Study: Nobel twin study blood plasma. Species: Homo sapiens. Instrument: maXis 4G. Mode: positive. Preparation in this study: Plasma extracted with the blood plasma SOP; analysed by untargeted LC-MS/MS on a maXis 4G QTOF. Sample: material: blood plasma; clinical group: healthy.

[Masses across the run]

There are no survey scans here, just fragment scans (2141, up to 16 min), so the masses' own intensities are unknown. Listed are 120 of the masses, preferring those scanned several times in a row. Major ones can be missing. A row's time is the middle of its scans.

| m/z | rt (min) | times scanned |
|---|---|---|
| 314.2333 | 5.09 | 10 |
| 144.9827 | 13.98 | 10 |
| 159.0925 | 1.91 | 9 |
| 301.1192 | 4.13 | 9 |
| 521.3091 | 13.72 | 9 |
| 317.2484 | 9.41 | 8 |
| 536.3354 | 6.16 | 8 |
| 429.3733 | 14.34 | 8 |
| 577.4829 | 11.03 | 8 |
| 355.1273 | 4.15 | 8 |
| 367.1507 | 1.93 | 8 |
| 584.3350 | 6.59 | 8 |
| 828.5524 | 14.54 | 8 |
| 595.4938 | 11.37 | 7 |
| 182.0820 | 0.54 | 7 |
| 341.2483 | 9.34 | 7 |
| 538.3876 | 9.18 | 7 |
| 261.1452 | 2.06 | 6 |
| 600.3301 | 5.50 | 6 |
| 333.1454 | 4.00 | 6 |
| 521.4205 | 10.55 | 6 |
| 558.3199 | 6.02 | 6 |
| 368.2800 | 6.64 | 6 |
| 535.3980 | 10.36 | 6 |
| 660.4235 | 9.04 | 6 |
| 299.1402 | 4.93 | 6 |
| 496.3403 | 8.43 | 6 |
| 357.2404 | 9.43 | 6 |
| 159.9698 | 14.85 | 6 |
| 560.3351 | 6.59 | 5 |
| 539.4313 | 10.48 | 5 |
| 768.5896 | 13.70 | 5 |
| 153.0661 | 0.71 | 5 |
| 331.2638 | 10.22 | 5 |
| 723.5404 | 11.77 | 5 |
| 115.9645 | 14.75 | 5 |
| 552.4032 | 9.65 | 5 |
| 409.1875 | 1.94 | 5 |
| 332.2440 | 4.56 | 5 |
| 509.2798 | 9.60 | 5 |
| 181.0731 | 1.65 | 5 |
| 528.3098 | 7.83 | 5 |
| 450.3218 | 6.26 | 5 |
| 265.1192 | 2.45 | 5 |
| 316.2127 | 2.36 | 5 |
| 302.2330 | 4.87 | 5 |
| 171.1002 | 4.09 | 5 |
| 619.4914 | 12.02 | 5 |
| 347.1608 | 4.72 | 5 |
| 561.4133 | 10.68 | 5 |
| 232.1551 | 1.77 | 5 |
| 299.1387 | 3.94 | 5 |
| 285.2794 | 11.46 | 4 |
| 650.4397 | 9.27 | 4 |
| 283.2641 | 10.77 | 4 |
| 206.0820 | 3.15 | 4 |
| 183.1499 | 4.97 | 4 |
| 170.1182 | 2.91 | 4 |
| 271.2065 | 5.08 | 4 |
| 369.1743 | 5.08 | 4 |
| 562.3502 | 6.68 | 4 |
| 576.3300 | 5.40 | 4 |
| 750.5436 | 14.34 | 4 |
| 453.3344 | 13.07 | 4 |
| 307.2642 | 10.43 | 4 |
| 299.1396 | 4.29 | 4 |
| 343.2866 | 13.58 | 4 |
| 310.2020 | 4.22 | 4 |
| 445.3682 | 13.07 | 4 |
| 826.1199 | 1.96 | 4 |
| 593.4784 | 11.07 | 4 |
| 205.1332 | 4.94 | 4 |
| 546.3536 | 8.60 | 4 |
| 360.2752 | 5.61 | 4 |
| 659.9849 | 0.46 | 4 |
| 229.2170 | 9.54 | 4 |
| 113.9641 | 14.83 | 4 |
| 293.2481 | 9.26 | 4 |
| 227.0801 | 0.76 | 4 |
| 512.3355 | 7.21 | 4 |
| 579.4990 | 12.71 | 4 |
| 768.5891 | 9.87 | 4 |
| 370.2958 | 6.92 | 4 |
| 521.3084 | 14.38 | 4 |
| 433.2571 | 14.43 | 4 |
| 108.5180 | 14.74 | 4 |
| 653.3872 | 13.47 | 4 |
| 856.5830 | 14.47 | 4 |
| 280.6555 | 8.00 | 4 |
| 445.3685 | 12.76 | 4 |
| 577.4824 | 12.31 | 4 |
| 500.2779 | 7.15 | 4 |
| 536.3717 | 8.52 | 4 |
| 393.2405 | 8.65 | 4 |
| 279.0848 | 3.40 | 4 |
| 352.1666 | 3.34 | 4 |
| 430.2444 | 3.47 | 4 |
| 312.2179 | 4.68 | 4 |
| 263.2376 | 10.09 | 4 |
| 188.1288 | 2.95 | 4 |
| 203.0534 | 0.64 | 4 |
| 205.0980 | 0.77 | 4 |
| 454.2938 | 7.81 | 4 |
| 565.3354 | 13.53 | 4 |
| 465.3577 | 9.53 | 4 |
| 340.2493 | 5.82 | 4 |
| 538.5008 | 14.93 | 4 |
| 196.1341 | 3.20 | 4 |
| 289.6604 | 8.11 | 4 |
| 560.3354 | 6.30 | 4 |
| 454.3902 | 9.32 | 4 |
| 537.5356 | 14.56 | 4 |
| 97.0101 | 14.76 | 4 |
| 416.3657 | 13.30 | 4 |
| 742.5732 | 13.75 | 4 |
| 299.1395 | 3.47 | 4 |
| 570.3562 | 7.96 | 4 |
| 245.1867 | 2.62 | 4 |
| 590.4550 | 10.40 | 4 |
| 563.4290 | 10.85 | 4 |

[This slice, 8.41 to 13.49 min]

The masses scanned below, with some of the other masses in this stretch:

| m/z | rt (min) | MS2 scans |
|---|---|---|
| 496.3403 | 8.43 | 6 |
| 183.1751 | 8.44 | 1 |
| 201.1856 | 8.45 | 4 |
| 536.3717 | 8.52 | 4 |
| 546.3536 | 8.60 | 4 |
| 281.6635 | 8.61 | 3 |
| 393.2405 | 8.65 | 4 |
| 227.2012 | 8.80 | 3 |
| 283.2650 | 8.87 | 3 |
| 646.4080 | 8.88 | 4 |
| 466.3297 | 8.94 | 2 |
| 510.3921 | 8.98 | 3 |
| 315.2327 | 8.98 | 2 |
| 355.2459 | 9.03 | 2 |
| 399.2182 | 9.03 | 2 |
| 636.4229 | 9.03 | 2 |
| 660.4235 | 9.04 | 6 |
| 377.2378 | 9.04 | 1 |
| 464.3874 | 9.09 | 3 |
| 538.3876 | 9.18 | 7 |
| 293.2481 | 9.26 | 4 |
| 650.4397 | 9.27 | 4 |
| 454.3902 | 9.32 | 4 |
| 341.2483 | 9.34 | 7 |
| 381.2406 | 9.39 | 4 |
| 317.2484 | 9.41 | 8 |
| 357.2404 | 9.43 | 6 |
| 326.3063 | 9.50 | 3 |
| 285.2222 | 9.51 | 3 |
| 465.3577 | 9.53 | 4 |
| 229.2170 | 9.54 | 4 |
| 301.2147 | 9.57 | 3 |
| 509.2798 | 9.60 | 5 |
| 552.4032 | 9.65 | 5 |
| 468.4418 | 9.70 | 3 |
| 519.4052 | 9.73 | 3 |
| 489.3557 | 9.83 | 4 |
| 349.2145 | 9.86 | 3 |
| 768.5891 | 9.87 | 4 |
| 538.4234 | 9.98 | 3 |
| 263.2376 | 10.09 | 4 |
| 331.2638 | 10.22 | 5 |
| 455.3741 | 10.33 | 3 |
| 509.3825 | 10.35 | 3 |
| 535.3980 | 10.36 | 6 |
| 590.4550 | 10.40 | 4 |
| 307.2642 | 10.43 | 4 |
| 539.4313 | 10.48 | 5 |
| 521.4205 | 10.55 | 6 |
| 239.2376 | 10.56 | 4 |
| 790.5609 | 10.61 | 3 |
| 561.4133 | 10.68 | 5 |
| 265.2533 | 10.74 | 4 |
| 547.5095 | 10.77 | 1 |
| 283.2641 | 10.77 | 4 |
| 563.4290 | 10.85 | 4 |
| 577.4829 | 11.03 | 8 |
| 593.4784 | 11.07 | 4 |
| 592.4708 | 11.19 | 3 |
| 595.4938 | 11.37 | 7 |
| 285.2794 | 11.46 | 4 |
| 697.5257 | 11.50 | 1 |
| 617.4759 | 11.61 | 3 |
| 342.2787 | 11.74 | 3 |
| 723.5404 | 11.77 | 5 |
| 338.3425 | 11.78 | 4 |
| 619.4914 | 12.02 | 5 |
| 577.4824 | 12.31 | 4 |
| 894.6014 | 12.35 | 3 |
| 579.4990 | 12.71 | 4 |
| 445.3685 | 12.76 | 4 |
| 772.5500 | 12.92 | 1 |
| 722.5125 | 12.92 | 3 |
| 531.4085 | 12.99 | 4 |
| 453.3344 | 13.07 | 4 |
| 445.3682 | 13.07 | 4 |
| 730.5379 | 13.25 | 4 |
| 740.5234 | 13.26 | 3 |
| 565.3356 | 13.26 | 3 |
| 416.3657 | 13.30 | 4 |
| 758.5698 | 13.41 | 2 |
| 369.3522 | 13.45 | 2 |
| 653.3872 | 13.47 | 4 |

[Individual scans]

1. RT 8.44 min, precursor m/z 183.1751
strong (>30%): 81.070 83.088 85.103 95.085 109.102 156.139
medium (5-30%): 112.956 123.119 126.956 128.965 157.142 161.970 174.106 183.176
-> Ion C12H23O+, likely [M+H]+ of C12H22O; structure open.

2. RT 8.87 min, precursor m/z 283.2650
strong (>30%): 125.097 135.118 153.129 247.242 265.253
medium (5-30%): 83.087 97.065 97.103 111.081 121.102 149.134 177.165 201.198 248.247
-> No formula scored well. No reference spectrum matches.

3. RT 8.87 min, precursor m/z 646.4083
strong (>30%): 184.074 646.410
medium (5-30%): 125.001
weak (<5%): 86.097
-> Tentative composition C33H61NO9P+.
Peak formulas, by exact mass:
- 86.097 C5H12N+
- 125.001 C2H6O4P+
- 184.074 C5H15NO4P+
- 646.410 C33H61NO9P+ (precursor)

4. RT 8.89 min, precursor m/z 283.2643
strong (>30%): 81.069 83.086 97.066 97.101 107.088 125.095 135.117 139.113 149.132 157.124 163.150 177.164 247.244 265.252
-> Losses from the precursor: 2 H2O to 247.244. Fragments with one fitting formula: 97.101 C7H13+, 97.066 C6H9O+, 83.086 C6H11+. No formula scored well. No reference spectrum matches.

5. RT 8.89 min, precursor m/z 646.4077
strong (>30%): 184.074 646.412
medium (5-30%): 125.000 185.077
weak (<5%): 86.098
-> Tentative composition C33H61NO9P+. A better scan would help confirm this.
Peak formulas, by exact mass:
- 125.000 C2H6O4P+
- 184.074 C5H15NO4P+
- 646.412 C33H61NO9P+ (precursor)

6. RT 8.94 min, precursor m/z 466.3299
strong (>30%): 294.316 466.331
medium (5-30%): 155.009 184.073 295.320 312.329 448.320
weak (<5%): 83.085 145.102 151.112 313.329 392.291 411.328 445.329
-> Tentatively the lipid LPE O-18:1 (C23H48NO6P, [M+H]+). A better scan would help confirm this.
Peak formulas, by exact mass:
- 145.102 C11H13+
- 151.112 C10H15O+
- 294.316 C20H40N+ (loss of C3H9O6P)
- 448.320 C23H47NO5P+ (loss of H2O)
- 466.331 C23H49NO6P+ (precursor)

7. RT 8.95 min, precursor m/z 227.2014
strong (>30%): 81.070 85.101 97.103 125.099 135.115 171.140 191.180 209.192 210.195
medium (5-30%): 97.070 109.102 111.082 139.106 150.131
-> Composition C14H27O2+; not identified further. Some main peaks are unassigned, so the spectrum may be mixed.

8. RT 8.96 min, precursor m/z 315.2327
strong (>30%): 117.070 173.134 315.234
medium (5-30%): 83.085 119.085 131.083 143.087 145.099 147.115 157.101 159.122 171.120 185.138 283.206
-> Ion C21H31O2+, likely [M+H]+ of C21H30O2; structure open.

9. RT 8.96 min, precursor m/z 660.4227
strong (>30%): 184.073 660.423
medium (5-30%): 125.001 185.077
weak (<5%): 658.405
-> Tentatively the lipid PS O-28:3 (C34H62NO9P, [M+H]+). A better scan would help confirm this.
Peak formulas, by exact mass:
- 125.001 C2H6O4P+
- 184.073 C5H15NO4P+
- 660.423 C34H63NO9P+ (precursor)

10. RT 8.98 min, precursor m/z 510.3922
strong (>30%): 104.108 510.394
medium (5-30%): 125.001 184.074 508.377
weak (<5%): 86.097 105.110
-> Ion C26H57NO6P+, likely [M+H]+ of C26H56NO6P; structure open. Likely class: Glycerophospholipids.
Peak formulas, by exact mass:
- 86.097 C5H12N+
- 104.108 C5H14NO+
- 125.001 C2H6O4P+
- 184.074 C5H15NO4P+
- 510.394 C26H57NO6P+ (precursor)

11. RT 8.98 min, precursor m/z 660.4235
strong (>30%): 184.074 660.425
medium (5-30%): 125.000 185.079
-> Tentative composition C34H63NO9P+. A better scan would help confirm this.
Peak formulas, by exact mass:
- 125.000 C2H6O4P+
- 184.074 C5H15NO4P+
- 660.425 C34H63NO9P+ (precursor)

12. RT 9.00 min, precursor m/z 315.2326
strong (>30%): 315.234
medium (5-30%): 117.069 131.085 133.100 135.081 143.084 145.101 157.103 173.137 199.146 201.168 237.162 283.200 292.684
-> Tentative composition C21H31O2+.

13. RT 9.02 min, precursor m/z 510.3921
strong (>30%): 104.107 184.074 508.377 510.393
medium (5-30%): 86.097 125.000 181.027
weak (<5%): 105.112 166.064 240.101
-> Composition C26H57NO6P+; not identified further. Likely class: Glycerophospholipids.
Peak formulas, by exact mass:
- 86.097 C5H12N+
- 104.107 C5H14NO+
- 125.000 C2H6O4P+
- 166.064 C5H13NO3P+
- 181.027 C5H10O5P+
- 184.074 C5H15NO4P+
- 240.101 C8H19NO5P+
- 510.393 C26H57NO6P+ (precursor)

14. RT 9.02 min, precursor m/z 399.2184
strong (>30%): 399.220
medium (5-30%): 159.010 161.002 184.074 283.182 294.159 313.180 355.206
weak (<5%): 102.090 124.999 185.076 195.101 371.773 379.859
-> No formula scored well. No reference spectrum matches.

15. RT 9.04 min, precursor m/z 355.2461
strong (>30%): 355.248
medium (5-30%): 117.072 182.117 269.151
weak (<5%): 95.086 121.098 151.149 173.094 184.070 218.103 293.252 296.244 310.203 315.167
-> Fragments with one fitting formula: 151.149 C11H19+, 95.086 C7H11+. No formula scored well. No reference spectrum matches.

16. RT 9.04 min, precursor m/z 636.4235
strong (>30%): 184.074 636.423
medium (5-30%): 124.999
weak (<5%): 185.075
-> Ion C32H63NO9P+, likely [M+H]+ of C32H62NO9P; structure open. A better scan would help confirm this.
Peak formulas, by exact mass:
- 184.074 C5H15NO4P+
- 636.423 C32H63NO9P+ (precursor)

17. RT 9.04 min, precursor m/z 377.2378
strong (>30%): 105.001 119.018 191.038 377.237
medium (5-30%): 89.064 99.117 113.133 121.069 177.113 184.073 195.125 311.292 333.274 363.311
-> Fragments with one fitting formula: 113.133 C8H17+, 99.117 C7H15+. No formula scored well. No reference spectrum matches.

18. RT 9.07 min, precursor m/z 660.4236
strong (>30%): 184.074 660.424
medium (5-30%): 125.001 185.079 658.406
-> Tentative composition C34H63NO9P+. A better scan would help confirm this.
Peak formulas, by exact mass:
- 125.001 C2H6O4P+
- 184.074 C5H15NO4P+
- 660.424 C34H63NO9P+ (precursor)

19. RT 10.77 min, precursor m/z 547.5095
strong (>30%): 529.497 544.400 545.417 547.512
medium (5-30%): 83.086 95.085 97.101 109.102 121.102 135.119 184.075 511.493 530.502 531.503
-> Tentative composition C36H67O3+.

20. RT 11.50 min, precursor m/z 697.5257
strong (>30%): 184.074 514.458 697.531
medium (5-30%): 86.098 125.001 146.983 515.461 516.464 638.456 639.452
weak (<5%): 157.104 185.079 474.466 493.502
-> Probably SM 32:1;O2, C37H75N2O6P, as [M+Na]+.
Peak formulas, by exact mass:
- 146.983 C2H5NaO4P+
- 474.466 C30H61NNaO+
- 493.502 C33H65O2+
- 638.456 C34H66NNaO6P+ (loss of C3H9N)
- 639.452 C33H65N2NaO6P+ (loss of C4H10)
- 697.531 C37H75N2NaO6P+ (precursor)

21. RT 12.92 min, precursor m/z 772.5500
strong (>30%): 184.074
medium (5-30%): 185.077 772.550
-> Probably PC 34:3;O, C42H78NO9P, as [M+H]+.
Peak formulas, by exact mass:
- 184.074 C5H15NO4P+
- 772.550 C42H79NO9P+ (precursor)

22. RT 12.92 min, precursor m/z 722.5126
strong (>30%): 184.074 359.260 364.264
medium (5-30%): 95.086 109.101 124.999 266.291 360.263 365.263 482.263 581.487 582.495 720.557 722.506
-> Composition C41H73NO7P+; not identified further. Likely class: Glycerophospholipids.
Peak formulas, by exact mass:
- 95.086 C7H11+
- 109.101 C8H13+
- 184.074 C5H15NO4P+
- 359.260 C23H35O3+

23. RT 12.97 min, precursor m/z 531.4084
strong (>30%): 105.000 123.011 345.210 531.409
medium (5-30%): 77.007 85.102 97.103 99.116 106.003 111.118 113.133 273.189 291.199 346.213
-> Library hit: C(CC(=O)OCCCCCCCCCCCC)SCCC(=O)OCCCCCCC(O)CCCCC; C30H58O5S; [M+H]+. The spectrum does not place double bonds or branches. Class: Organic acids and derivatives > Carboxylic acids and derivatives.
Peak formulas, by exact mass:
- 85.102 C6H13+
- 105.000 C3H5O2S+
- 111.118 C8H15+
- 113.133 C8H17+
- 123.011 C3H7O3S+
- 273.189 C15H29O2S+
- 291.199 C15H31O3S+
- 345.210 C18H33O4S+ (loss of C12H26O)
- 531.409 C30H59O5S+ (precursor)

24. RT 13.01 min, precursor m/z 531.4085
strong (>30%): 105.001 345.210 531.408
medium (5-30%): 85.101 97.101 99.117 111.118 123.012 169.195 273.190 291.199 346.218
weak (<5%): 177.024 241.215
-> [M+H]+ of C30H58O5S; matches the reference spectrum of C(CCCC(O)CCCCC)CCOC(=O)CCSCCC(=O)OCCCCCCCCCCCC. The spectrum does not place double bonds or branches. Class: Organic acids and derivatives / Carboxylic acids and derivatives.
Peak formulas, by exact mass:
- 85.101 C6H13+
- 97.101 C7H13+
- 99.117 C7H15+
- 105.001 C3H5O2S+
- 123.012 C3H7O3S+
- 169.195 C12H25+
- 273.190 C15H29O2S+
- 291.199 C15H31O3S+
- 345.210 C18H33O4S+ (loss of C12H26O)
- 531.408 C30H59O5S+ (precursor)

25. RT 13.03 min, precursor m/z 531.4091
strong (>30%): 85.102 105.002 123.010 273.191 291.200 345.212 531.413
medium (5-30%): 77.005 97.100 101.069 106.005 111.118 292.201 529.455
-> [M+H]+ of C30H58O5S; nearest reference CCCCCCCCCCCCOC(=O)CCSCCC(=O)OCCCCCCC(O)CCCCC, or a close isomer. Chain, branch and double-bond positions are not determined. Class: Carboxylic acids and derivatives.
Peak formulas, by exact mass:
- 77.005 C2H5OS+
- 85.102 C6H13+
- 105.002 C3H5O2S+
- 111.118 C8H15+
- 273.191 C15H29O2S+
- 291.200 C15H31O3S+
- 345.212 C18H33O4S+ (loss of C12H26O)
- 531.413 C30H59O5S+ (precursor)

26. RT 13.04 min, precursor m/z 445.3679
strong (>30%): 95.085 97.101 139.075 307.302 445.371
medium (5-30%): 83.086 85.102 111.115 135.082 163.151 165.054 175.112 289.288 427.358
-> Composition C29H49O3+; not identified further. Likely class: Steroids and steroid derivatives.
Candidates for C29H48O3 [M+H]+, with the chance of each:
- Schleicherastatin 5, CCC(CC(O)C(C)C1CCC2C3C(=O)C=C4CC(O)CCC4(C)C3CCC12C)C(C)C (0.07)
- 3b,5-dihydroxy-5a-stigmast-7-en-6-one, CCC(CCC(C)C1CCC2C3=CC(=O)C4(O)CC(O)CCC4(C)C3CCC21C)C(C)C (0.04)
- CCC(CCC(C)C1CCC2C3CCC4(OO)C=C(O)C=CC4(C)C3CCC12C)C(C)C (0.04)
- none of these (0.85)
Peak formulas, by exact mass:
- 83.086 C6H11+
- 85.102 C6H13+
- 95.085 C7H11+
- 97.101 C7H13+
- 139.075 C8H11O2+
- 175.112 C12H15O+
- 307.302 C21H39O+ (loss of C8H10O2)
- 427.358 C29H47O2+ (loss of H2O)
- 445.371 C29H49O3+ (precursor)

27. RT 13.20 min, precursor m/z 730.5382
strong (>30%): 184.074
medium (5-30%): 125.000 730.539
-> PC 32:2, C40H76NO8P, [M+H]+; phosphatidylcholine by its class-specific fragments.
Peak formulas, by exact mass:
- 125.000 C2H6O4P+
- 184.074 C5H15NO4P+
- 730.539 C40H77NO8P+ (precursor)

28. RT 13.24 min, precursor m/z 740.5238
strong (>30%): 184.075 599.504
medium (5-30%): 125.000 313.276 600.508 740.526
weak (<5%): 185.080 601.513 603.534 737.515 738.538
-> Composition C41H75NO8P+; not identified further. Likely class: Glycerophospholipids.
Peak formulas, by exact mass:
- 125.000 C2H6O4P+
- 184.075 C5H15NO4P+
- 313.276 C19H37O3+
- 599.504 C39H67O4+ (loss of C2H8NO4P)
- 740.526 C41H75NO8P+ (precursor)

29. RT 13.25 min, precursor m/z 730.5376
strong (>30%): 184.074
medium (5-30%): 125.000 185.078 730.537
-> Fragments are those of a phosphatidylcholine. Mass fits PC 32:2, C40H76NO8P, as [M+H]+.
Peak formulas, by exact mass:
- 125.000 C2H6O4P+
- 184.074 C5H15NO4P+
- 730.537 C40H77NO8P+ (precursor)

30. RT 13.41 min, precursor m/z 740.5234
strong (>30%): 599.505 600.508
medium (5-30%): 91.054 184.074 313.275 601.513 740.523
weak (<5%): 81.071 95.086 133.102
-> Composition C41H75NO8P+; not identified further. Likely class: Glycerophospholipids.
Peak formulas, by exact mass:
- 81.071 C6H9+
- 91.054 C7H7+
- 95.086 C7H11+
- 133.102 C10H13+
- 184.074 C5H15NO4P+
- 313.275 C19H37O3+
- 599.505 C39H67O4+ (loss of C2H8NO4P)
- 740.523 C41H75NO8P+ (precursor)

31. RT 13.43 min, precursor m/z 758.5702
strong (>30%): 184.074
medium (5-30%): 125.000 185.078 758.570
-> PC 34:2, C42H80NO8P, [M+H]+; phosphatidylcholine by its class-specific fragments.
Peak formulas, by exact mass:
- 125.000 C2H6O4P+
- 184.074 C5H15NO4P+
- 758.570 C42H81NO8P+ (precursor)

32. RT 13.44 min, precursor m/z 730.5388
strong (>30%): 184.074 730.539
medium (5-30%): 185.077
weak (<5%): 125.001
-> [M+H]+ of PC 32:2, C40H76NO8P (rule-based lipid annotation). Only the total of carbons and double bonds is known.
Peak formulas, by exact mass:
- 125.001 C2H6O4P+
- 184.074 C5H15NO4P+
- 730.539 C40H77NO8P+ (precursor)

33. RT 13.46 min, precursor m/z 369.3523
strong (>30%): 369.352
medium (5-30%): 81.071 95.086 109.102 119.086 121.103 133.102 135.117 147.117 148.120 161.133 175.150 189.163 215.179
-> Composition C27H45+; not identified further. Likely class: Steroids and steroid derivatives.
Peak formulas, by exact mass:
- 81.071 C6H9+
- 95.086 C7H11+
- 109.102 C8H13+
- 119.086 C9H11+
- 121.103 C9H13+
- 133.102 C10H13+
- 135.117 C10H15+
- 147.117 C11H15+
- 161.133 C12H17+
- 175.150 C13H19+ (loss of C14H26)
- 369.352 C27H45+ (precursor)

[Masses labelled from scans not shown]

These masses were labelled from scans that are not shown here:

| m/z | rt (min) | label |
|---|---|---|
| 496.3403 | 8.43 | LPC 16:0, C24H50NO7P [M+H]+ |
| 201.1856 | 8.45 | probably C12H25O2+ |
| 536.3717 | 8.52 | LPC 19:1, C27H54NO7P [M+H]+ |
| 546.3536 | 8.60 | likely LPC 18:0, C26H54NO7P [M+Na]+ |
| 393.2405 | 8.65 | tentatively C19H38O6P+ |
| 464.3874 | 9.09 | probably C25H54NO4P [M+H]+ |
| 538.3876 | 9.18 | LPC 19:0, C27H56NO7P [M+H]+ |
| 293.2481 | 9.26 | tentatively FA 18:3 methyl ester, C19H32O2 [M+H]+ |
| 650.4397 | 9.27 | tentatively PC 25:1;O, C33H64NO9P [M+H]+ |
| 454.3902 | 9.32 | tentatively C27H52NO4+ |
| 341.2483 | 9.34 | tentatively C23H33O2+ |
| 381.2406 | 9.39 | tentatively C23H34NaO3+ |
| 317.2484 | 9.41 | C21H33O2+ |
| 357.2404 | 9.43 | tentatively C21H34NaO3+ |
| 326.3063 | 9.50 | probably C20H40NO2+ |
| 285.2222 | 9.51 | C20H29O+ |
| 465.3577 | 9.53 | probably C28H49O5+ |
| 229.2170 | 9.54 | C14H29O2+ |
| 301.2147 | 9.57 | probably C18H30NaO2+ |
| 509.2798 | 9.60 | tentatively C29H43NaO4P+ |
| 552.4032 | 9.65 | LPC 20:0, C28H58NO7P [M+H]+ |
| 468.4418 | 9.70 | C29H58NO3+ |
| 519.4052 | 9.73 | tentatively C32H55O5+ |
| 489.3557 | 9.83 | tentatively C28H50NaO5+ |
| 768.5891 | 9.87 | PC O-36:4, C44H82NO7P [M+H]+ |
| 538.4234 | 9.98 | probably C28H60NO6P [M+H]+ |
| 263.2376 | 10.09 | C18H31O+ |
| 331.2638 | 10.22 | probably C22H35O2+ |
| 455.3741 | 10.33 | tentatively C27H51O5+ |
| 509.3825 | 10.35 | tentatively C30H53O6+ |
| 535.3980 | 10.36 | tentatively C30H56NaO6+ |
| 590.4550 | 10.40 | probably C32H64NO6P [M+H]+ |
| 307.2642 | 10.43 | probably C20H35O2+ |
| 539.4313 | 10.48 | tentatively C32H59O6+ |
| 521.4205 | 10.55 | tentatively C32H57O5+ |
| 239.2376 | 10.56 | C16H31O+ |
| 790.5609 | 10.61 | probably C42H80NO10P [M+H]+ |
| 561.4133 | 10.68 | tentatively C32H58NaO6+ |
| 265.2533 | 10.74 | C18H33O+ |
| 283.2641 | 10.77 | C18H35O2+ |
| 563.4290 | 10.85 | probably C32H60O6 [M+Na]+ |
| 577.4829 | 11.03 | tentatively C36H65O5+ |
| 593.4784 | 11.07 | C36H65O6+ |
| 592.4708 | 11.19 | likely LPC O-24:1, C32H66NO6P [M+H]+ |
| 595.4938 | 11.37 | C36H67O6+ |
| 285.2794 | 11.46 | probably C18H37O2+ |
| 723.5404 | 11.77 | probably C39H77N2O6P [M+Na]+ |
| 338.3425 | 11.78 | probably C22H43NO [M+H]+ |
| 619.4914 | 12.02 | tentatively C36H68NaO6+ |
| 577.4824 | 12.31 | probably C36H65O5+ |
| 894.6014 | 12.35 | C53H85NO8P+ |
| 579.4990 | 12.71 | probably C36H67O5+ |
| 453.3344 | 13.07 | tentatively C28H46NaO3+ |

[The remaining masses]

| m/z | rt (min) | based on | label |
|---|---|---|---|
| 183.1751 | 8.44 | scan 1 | probably C12H22O [M+H]+ |
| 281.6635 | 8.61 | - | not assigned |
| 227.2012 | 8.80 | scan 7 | probably C14H27O2+ (the spectrum may be mixed) |
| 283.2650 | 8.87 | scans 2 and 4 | not assigned |
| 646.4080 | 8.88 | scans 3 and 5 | tentatively C33H61NO9P+ |
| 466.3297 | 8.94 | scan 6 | tentatively LPE O-18:1, C23H48NO6P [M+H]+ |
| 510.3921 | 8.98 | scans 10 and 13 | probably C26H56NO6P [M+H]+ |
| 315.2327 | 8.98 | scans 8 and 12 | probably C21H30O2 [M+H]+ |
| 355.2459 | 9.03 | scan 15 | not assigned |
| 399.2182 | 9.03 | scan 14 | not assigned |
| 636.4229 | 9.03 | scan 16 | probably C32H62NO9P [M+H]+ |
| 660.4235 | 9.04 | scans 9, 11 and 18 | tentatively PS O-28:3, C34H62NO9P [M+H]+ |
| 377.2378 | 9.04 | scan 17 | not assigned |
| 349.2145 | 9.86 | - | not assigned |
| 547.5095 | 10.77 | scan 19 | tentatively C36H67O3+ |
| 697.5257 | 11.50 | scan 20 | likely SM 32:1;O2, C37H75N2O6P [M+Na]+ |
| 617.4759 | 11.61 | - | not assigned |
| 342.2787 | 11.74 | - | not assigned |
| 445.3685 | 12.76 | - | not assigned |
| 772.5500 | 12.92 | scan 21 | likely PC 34:3;O, C42H78NO9P [M+H]+ |
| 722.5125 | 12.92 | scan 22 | C41H73NO7P+ |
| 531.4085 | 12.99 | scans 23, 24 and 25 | putatively CCCCCCCCCCCCOC(=O)CCSCCC(=O)OCCCCCCC(O)CCCCC or an isomer, C30H58O5S [M+H]+, usually a lab contaminant |
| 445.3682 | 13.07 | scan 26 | C29H49O3+ |
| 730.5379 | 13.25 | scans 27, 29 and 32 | PC 32:2, C40H76NO8P [M+H]+ |
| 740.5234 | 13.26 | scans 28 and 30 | C41H75NO8P+ |
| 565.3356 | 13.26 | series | likely a PEG-type polymer or detergent, in a series with steps of C2H4O |
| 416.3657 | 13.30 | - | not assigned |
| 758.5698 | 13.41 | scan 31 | PC 34:2, C42H80NO8P [M+H]+ |
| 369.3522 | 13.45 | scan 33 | C27H45+ |
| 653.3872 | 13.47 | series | likely a PEG-type polymer or detergent, in a series with steps of C2H4O |